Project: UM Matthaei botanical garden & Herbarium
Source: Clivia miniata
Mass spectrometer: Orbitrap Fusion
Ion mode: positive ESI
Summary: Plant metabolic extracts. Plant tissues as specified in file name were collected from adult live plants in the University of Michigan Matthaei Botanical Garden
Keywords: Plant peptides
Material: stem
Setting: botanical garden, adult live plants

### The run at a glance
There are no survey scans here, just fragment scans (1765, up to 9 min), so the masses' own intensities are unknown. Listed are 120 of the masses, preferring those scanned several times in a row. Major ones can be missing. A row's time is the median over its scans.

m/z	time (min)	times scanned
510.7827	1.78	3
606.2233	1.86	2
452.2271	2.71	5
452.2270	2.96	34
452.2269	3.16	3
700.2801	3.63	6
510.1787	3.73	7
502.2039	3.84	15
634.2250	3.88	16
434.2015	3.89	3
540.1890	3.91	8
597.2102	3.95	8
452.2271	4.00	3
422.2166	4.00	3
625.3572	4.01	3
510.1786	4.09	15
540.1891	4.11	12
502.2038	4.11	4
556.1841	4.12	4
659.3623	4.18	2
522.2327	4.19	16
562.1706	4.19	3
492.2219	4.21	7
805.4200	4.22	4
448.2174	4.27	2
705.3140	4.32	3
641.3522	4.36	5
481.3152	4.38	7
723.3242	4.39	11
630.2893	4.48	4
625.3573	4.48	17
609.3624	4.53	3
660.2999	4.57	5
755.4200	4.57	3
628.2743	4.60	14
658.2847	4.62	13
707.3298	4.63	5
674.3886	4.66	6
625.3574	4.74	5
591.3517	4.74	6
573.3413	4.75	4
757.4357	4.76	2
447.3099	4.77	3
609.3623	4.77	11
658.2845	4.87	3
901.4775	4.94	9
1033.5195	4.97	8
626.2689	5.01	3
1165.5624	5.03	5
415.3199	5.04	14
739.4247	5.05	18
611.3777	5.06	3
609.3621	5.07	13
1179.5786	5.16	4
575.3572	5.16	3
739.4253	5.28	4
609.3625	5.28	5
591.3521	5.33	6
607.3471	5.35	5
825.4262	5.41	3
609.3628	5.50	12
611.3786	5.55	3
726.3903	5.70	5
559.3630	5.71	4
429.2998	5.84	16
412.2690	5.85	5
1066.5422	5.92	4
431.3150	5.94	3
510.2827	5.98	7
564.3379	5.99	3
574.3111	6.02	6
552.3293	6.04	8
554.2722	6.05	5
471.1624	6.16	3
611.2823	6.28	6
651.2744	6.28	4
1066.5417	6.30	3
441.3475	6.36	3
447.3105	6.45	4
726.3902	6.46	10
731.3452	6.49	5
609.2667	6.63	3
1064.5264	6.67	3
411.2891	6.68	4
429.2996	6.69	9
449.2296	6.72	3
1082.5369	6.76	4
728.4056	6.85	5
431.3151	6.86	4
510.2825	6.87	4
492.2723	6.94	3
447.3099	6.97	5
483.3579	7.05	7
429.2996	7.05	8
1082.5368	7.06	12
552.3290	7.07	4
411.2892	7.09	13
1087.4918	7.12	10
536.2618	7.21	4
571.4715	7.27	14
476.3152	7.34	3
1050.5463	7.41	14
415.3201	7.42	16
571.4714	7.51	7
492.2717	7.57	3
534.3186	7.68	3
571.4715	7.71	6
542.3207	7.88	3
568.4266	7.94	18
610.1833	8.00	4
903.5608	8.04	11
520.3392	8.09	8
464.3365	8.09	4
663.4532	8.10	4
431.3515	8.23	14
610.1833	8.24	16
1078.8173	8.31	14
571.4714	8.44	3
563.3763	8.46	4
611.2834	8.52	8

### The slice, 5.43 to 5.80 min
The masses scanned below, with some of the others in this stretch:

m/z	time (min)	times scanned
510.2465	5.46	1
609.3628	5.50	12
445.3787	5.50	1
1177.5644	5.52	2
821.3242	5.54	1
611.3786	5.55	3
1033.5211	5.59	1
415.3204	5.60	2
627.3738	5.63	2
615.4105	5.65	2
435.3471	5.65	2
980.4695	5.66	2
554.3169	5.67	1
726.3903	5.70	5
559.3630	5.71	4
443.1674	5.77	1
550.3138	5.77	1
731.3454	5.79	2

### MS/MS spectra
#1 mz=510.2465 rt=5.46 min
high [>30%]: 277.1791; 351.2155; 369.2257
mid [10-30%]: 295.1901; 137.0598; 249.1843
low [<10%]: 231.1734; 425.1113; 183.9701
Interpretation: Formula candidates: C27H37NNaO7+ 0.33; C29H36NO7+ 0.09. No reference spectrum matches.

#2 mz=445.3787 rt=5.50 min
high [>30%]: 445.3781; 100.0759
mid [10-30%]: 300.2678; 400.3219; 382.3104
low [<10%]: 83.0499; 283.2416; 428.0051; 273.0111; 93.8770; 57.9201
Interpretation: Ion C28H49N2O2+, likely [M+H]+ of C28H48N2O2; structure open. Confidence 0.85. Likely class: Steroids and steroid derivatives.
Annotated peaks:
- 83.0499 C5H7O+
- 100.0759 C5H10NO+
- 283.2416 C21H31+ loss of C7H18N2O2
- 300.2678 C21H34N+ loss of C7H15NO2
- 382.3104 C26H40NO+
- 400.3219 C26H42NO2+ loss of C2H7N
- 445.3781 C28H49N2O2+ (precursor)

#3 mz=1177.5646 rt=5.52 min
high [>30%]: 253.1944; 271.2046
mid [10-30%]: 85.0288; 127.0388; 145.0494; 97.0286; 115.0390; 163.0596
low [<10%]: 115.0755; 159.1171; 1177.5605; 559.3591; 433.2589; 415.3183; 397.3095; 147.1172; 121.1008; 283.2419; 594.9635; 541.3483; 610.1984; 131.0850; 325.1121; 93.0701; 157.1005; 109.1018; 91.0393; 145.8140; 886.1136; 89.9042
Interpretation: Composition C56H89O26+; not identified further. Confidence 0.98.
Annotated peaks:
- 85.0288 C4H5O2+
- 97.0286 C5H5O2+
- 115.0390 C5H7O3+
- 115.0755 C6H11O2+
- 121.1008 C9H13+
- 127.0388 C6H7O3+
- 145.0494 C6H9O4+
- 147.1172 C11H15+
- 159.1171 C12H15+
- 163.0596 C6H11O5+
- 253.1944 C19H25+
- 271.2046 C19H27O+
- 283.2419 C21H31+
- 397.3095 C27H41O2+
- 433.2589 C25H37O6+
- 1177.5605 C56H89O26+ (precursor)
Chance of each structure for C56H90O27 [M+H-H2O]+:
- CC1=C(CCC(C)COC2OC(CO)C(O)C(O)C2O)OC2CC3C4CC=C5CC(OC6OC(CO)C(OC7OC(CO)C(O)C(OC8OCC(O)C(O)C8O)C7OC7OC(CO)C(O)C(O)C7O)C(O)C6O)CCC5(C)C4CCC3(C)C12, p=18%
- other, p=82%

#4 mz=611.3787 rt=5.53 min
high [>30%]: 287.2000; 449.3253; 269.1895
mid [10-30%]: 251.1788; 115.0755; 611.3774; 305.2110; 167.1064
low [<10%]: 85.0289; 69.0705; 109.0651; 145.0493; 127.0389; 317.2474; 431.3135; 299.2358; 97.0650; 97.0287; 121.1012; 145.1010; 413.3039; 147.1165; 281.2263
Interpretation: Ion C33H55O10+, likely [M+H]+ of C33H54O10; structure open. Confidence 0.87. Likely class: Steroids and steroid derivatives.
Annotated peaks:
- 69.0705 C5H9+
- 85.0289 C4H5O2+
- 109.0651 C7H9O+
- 115.0755 C6H11O2+
- 127.0389 C6H7O3+
- 145.0493 C6H9O4+
- 167.1064 C10H15O2+
- 251.1788 C19H23+
- 269.1895 C19H25O+
- 287.2000 C19H27O2+
- 299.2358 C21H31O+
- 305.2110 C19H29O3+
- 317.2474 C21H33O2+
- 449.3253 C27H45O5+ loss of C6H10O5
- 611.3774 C33H55O10+ (precursor)

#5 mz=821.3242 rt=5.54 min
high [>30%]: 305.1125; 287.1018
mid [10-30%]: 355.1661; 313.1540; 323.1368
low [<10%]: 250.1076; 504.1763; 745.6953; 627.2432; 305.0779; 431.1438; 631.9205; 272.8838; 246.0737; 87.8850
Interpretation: Ion C41H49N4O14+, likely [M+H]+ of C41H48N4O14; structure open. Confidence 0.89. Likely class: Tetrapyrroles and derivatives. This scan alone may not settle the call.
Annotated peaks:
- 250.1076 C13H16NO4+
- 287.1018 C15H15N2O4+
- 305.0779 C14H13N2O6+
- 305.1125 C15H17N2O5+
- 313.1540 C18H21N2O3+
- 355.1661 C20H23N2O4+
- 504.1763 C27H26N3O7+
Chance of each structure:
- COC(=O)C1C(=O)c2c([nH]c(Cc3[nH]c(C=O)c(C)c3CCOC3OC(CO)C(O)C(O)C3O)c2C)C1c1[nH]c(C=C2NC(=O)C(C3CO3)=C2C)c(C)c1CCC(=O)O as [M+H]+ (in silico), p=8%
- Ep-PxB-2, COC(=O)C1C(=O)c2c([nH]c(Cc3[nH]c(C=O)c(C)c3CCOC3OC(CO)C(O)C(O)C3O)c2C)C1c1[nH]c(C=C2NC(=O)C(C(O)CO)=C2C)c(C)c1CCC(=O)O as [M+H-H2O]+, p=3%
- other, p=89%

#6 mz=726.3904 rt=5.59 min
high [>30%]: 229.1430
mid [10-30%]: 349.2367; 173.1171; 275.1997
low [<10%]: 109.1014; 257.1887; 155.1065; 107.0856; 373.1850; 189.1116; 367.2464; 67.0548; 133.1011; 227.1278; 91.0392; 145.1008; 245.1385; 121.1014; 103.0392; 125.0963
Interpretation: Ion C33H60NO16+, likely [M+NH4]+ of C33H56O16; structure open. Confidence 0.86. Likely class: Prenol lipids. This scan alone may not settle the call.
Annotated peaks:
- 107.0856 C8H11+
- 109.1014 C8H13+
- 155.1065 C9H15O2+
- 173.1171 C9H17O3+
- 189.1116 C9H17O4+
- 229.1430 C12H21O4+
- 275.1997 C18H27O2+
- 349.2367 C21H33O4+
- 373.1850 C18H29O8+

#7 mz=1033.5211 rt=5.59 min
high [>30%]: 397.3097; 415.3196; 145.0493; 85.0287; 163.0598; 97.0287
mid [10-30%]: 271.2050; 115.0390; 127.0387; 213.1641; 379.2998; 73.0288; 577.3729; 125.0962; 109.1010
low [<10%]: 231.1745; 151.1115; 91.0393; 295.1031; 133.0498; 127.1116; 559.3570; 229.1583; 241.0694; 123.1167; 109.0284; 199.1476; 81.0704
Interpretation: Tentatively CC(CCC1(O)OC2CC3C4CC=C5CC(OC6OC(CO)C(OC7OC(CO)C(O)C(OC8OCC(O)C(O)C8O)C7O)C(O)C6O)CCC5(C)C4CCC3(C)C2C1C)COC1OC(CO)C(O)C(O)C1O or a related isomer (C50H82O23, [M+H-H2O]+). Confidence 0.51.
Annotated peaks:
- 73.0288 C3H5O2+
- 85.0287 C4H5O2+
- 91.0393 C3H7O3+
- 97.0287 C5H5O2+
- 109.1010 C8H13+
- 115.0390 C5H7O3+
- 125.0962 C8H13O+
- 127.0387 C6H7O3+
- 127.1116 C8H15O+
- 133.0498 C5H9O4+
- 145.0493 C6H9O4+
- 151.1115 C10H15O+
- 163.0598 C6H11O5+
- 213.1641 C16H21+
- 229.1583 C16H21O+
- 231.1745 C16H23O+
- 271.2050 C19H27O+
- 295.1031 C11H19O9+
- 379.2998 C27H39O+
- 397.3097 C27H41O2+
- 415.3196 C27H43O3+
- 577.3729 C33H53O8+
Chance of each structure:
- CC(CCC1(O)OC2CC3C4CC=C5CC(OC6OC(CO)C(OC7OC(CO)C(O)C(OC8OCC(O)C(O)C8O)C7O)C(O)C6O)CCC5(C)C4CCC3(C)C2C1C)COC1OC(CO)C(O)C(O)C1O as [M+H-H2O]+, p=7%
- CC(CO)CCC1(O)OC2CC3C4CC=C5CC(OC6OC(CO)C(OC7OC(CO)C(O)C(OC8OCC(O)C(O)C8O)C7OC7OC(CO)C(O)C(O)C7O)C(O)C6O)CCC5(C)C4CCC3(C)C2C1C as [M+H-H2O]+, p=4%
- CC1CCC2(OC1)OC1CC3C4CC=C5CC(OC6OC(CO)C(OC7OC(CO)C(O)C(OC8OCC(O)C(O)C8O)C7OC7OC(CO)C(O)C(O)C7O)C(O)C6O)CCC5(C)C4CCC3(C)C1C2C as [M+H]+, p=4%
- other, p=85%

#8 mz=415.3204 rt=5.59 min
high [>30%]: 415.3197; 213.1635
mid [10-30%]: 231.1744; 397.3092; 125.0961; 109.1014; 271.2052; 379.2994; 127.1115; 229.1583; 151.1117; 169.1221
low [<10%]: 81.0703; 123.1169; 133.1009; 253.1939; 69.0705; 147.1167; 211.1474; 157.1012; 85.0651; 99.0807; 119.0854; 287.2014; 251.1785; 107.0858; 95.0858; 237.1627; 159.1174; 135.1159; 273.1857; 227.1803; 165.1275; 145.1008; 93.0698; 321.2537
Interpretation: Composition C27H43O3+; not identified further. Confidence 1.00.
Annotated peaks:
- 69.0705 C5H9+
- 81.0703 C6H9+
- 85.0651 C5H9O+
- 93.0698 C7H9+
- 95.0858 C7H11+
- 99.0807 C6H11O+
- 107.0858 C8H11+
- 109.1014 C8H13+
- 119.0854 C9H11+
- 123.1169 C9H15+
- 125.0961 C8H13O+
- 127.1115 C8H15O+
- 133.1009 C10H13+
- 145.1008 C11H13+
- 147.1167 C11H15+
- 151.1117 C10H15O+
- 157.1012 C12H13+
- 159.1174 C12H15+
- 165.1275 C11H17O+
- 169.1221 C10H17O2+
- 211.1474 C16H19+
- 213.1635 C16H21+
- 227.1803 C17H23+ loss of C10H20O3
- 229.1583 C16H21O+ loss of C11H22O2
- 231.1744 C16H23O+ loss of C11H20O2
- 271.2052 C19H27O+ loss of C8H16O2
- 273.1857 C18H25O2+ loss of C9H18O
- 287.2014 C19H27O2+ loss of C8H16O
- 379.2994 C27H39O+ loss of 2 H2O
- 397.3092 C27H41O2+ loss of H2O
- 415.3197 C27H43O3+ (precursor)

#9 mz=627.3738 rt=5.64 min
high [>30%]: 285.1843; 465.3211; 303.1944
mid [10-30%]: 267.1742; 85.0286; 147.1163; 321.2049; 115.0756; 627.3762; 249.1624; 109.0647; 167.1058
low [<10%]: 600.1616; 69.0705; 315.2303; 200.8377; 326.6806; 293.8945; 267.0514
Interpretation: Ion C33H55O11+, likely [M+H]+ of C33H54O11; structure open. Confidence 0.94.
Annotated peaks:
- 69.0705 C5H9+
- 85.0286 C4H5O2+
- 109.0647 C7H9O+
- 115.0756 C6H11O2+
- 147.1163 C11H15+
- 167.1058 C10H15O2+
- 267.0514 C12H11O7+
- 267.1742 C19H23O+
- 285.1843 C19H25O2+
- 303.1944 C19H27O3+
- 321.2049 C19H29O4+
- 465.3211 C27H45O6+ loss of C6H10O5
- 627.3762 C33H55O11+ (precursor)

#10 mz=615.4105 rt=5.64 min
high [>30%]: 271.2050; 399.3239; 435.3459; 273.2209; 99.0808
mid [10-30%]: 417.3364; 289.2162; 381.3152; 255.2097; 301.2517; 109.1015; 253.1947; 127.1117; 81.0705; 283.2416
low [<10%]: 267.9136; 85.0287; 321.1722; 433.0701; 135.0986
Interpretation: Ion C33H59O10+, likely [M+H]+ of C33H58O10; structure open. Confidence 0.91.
Annotated peaks:
- 81.0705 C6H9+
- 85.0287 C4H5O2+
- 99.0808 C6H11O+
- 109.1015 C8H13+
- 127.1117 C8H15O+
- 253.1947 C19H25+
- 255.2097 C19H27+
- 271.2050 C19H27O+
- 273.2209 C19H29O+
- 283.2416 C21H31+
- 289.2162 C19H29O2+
- 301.2517 C21H33O+
- 417.3364 C27H45O3+ loss of C6H14O7
- 435.3459 C27H47O4+ loss of C6H12O6

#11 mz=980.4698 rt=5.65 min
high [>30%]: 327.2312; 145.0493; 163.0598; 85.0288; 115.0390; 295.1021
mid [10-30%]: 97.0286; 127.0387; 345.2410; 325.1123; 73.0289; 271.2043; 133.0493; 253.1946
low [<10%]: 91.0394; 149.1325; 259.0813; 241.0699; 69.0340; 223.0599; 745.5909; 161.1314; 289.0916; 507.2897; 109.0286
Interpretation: Ion C45H74NO22+, likely [M+NH4]+ of C45H70O22; structure open. Confidence 0.98.
Annotated peaks:
- 69.0340 C4H5O+
- 73.0289 C3H5O2+
- 85.0288 C4H5O2+
- 91.0394 C3H7O3+
- 97.0286 C5H5O2+
- 115.0390 C5H7O3+
- 127.0387 C6H7O3+
- 133.0493 C5H9O4+
- 145.0493 C6H9O4+
- 149.1325 C11H17+
- 163.0598 C6H11O5+
- 241.0699 C11H13O6+
- 253.1946 C19H25+
- 259.0813 C11H15O7+
- 295.1021 C11H19O9+
- 325.1123 C12H21O10+
- 327.2312 C22H31O2+
- 345.2410 C22H33O3+

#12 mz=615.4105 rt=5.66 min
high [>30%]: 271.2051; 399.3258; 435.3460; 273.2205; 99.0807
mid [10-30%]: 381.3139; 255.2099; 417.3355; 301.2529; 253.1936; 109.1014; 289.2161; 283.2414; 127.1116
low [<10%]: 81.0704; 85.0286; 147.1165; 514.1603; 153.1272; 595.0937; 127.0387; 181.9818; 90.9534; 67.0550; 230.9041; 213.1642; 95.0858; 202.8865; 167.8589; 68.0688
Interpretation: Ion C33H59O10+, likely [M+H]+ of C33H58O10; structure open. Confidence 0.90.
Annotated peaks:
- 81.0704 C6H9+
- 85.0286 C4H5O2+
- 99.0807 C6H11O+
- 109.1014 C8H13+
- 127.1116 C8H15O+
- 147.1165 C11H15+
- 255.2099 C19H27+
- 271.2051 C19H27O+
- 273.2205 C19H29O+
- 283.2414 C21H31+
- 289.2161 C19H29O2+
- 301.2529 C21H33O+
- 417.3355 C27H45O3+ loss of C6H14O7
- 435.3460 C27H47O4+ loss of C6H12O6

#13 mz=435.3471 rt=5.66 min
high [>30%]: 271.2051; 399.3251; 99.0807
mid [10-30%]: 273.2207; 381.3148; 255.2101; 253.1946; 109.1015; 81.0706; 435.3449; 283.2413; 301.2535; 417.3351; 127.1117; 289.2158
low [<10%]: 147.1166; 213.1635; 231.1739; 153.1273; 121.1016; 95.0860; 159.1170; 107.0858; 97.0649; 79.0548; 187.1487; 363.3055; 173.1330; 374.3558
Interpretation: Composition C27H47O4+; not identified further. Confidence 1.00.
Annotated peaks:
- 81.0706 C6H9+
- 99.0807 C6H11O+
- 109.1015 C8H13+
- 121.1016 C9H13+
- 127.1117 C8H15O+
- 147.1166 C11H15+
- 153.1273 C10H17O+
- 213.1635 C16H21+
- 231.1739 C16H23O+
- 273.2207 C19H29O+ loss of C8H18O3
- 289.2158 C19H29O2+ loss of C8H18O2
- 301.2535 C21H33O+ loss of C6H14O3
- 381.3148 C27H41O+ loss of 3 H2O
- 399.3251 C27H43O2+ loss of 2 H2O
- 417.3351 C27H45O3+ loss of H2O
- 435.3449 C27H47O4+ (precursor)

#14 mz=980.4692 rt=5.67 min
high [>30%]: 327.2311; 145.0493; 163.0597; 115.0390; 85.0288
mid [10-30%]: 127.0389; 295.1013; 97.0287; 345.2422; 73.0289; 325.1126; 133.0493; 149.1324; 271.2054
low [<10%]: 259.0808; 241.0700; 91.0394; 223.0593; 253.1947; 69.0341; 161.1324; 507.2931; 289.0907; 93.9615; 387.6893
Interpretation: Ion C45H74NO22+, likely [M+NH4]+ of C45H70O22; structure open. Confidence 0.98. Likely class: Steroids and steroid derivatives.
Annotated peaks:
- 69.0341 C4H5O+
- 73.0289 C3H5O2+
- 85.0288 C4H5O2+
- 91.0394 C3H7O3+
- 97.0287 C5H5O2+
- 115.0390 C5H7O3+
- 127.0389 C6H7O3+
- 133.0493 C5H9O4+
- 145.0493 C6H9O4+
- 149.1324 C11H17+
- 163.0597 C6H11O5+
- 223.0593 C11H11O5+
- 241.0700 C11H13O6+
- 253.1947 C19H25+
- 259.0808 C11H15O7+
- 271.2054 C19H27O+
- 295.1013 C11H19O9+
- 325.1126 C12H21O10+
- 327.2311 C22H31O2+
- 345.2422 C22H33O3+

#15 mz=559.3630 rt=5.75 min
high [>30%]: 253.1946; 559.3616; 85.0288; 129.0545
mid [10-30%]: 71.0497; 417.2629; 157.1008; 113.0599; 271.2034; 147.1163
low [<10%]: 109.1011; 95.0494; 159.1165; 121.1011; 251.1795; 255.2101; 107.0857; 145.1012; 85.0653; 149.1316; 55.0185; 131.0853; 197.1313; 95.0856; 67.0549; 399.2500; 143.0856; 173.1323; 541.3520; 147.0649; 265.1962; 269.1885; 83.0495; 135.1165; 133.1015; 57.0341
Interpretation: Composition C33H51O7+; not identified further. Confidence 0.99.
Annotated peaks:
- 71.0497 C4H7O+
- 85.0288 C4H5O2+
- 85.0653 C5H9O+
- 95.0494 C6H7O+
- 107.0857 C8H11+
- 109.1011 C8H13+
- 113.0599 C6H9O2+
- 121.1011 C9H13+
- 129.0545 C6H9O3+
- 145.1012 C11H13+
- 147.1163 C11H15+
- 157.1008 C12H13+
- 159.1165 C12H15+
- 251.1795 C19H23+
- 253.1946 C19H25+
- 255.2101 C19H27+
- 417.2629 C25H37O5+ loss of C8H14O2
- 559.3616 C33H51O7+ (precursor)

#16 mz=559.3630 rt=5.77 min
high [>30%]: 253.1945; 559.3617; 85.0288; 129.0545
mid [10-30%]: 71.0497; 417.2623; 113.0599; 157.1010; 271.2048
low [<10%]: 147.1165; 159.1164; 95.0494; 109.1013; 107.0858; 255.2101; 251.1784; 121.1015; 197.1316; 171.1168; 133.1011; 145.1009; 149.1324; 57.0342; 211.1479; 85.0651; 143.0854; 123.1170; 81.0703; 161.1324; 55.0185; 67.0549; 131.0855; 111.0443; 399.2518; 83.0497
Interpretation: Ion C33H51O7+, likely [M+H]+ of C33H50O7; structure open. Confidence 0.82.
Annotated peaks:
- 71.0497 C4H7O+
- 85.0288 C4H5O2+
- 95.0494 C6H7O+
- 107.0858 C8H11+
- 109.1013 C8H13+
- 113.0599 C6H9O2+
- 121.1015 C9H13+
- 129.0545 C6H9O3+
- 133.1011 C10H13+
- 145.1009 C11H13+
- 147.1165 C11H15+
- 157.1010 C12H13+
- 159.1164 C12H15+
- 171.1168 C13H15+
- 251.1784 C19H23+
- 253.1945 C19H25+
- 255.2101 C19H27+
- 271.2048 C19H27O+
- 417.2623 C25H37O5+ loss of C8H14O2
- 559.3617 C33H51O7+ (precursor)

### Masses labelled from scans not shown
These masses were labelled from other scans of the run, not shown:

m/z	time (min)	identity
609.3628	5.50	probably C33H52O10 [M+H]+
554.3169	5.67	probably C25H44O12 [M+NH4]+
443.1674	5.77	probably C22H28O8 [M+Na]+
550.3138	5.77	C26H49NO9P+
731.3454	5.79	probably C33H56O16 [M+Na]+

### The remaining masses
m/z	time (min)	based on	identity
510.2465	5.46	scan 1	unknown
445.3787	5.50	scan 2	probably C28H48N2O2 [M+H]+
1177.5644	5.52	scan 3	C56H89O26+
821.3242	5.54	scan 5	probably C41H48N4O14 [M+H]+
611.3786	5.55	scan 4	probably C33H54O10 [M+H]+
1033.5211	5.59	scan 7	tentatively CC(CCC1(O)OC2CC3C4CC=C5CC(OC6OC(CO)C(OC7OC(CO)C(O)C(OC8OCC(O)C(O)C8O)C7O)C(O)C6O)CCC5(C)C4CCC3(C)C2C1C)COC1OC(CO)C(O)C(O)C1O or an isomer, C50H82O23 [M+H-H2O]+
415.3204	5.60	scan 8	C27H43O3+
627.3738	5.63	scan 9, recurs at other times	probably C33H54O11 [M+H]+ (perhaps background, or a peak's tail)
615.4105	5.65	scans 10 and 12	probably C33H58O10 [M+H]+
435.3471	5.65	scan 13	C27H47O4+
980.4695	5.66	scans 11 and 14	probably C45H70O22 [M+NH4]+
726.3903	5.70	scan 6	probably C33H56O16 [M+NH4]+
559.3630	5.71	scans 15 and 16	probably C33H50O7 [M+H]+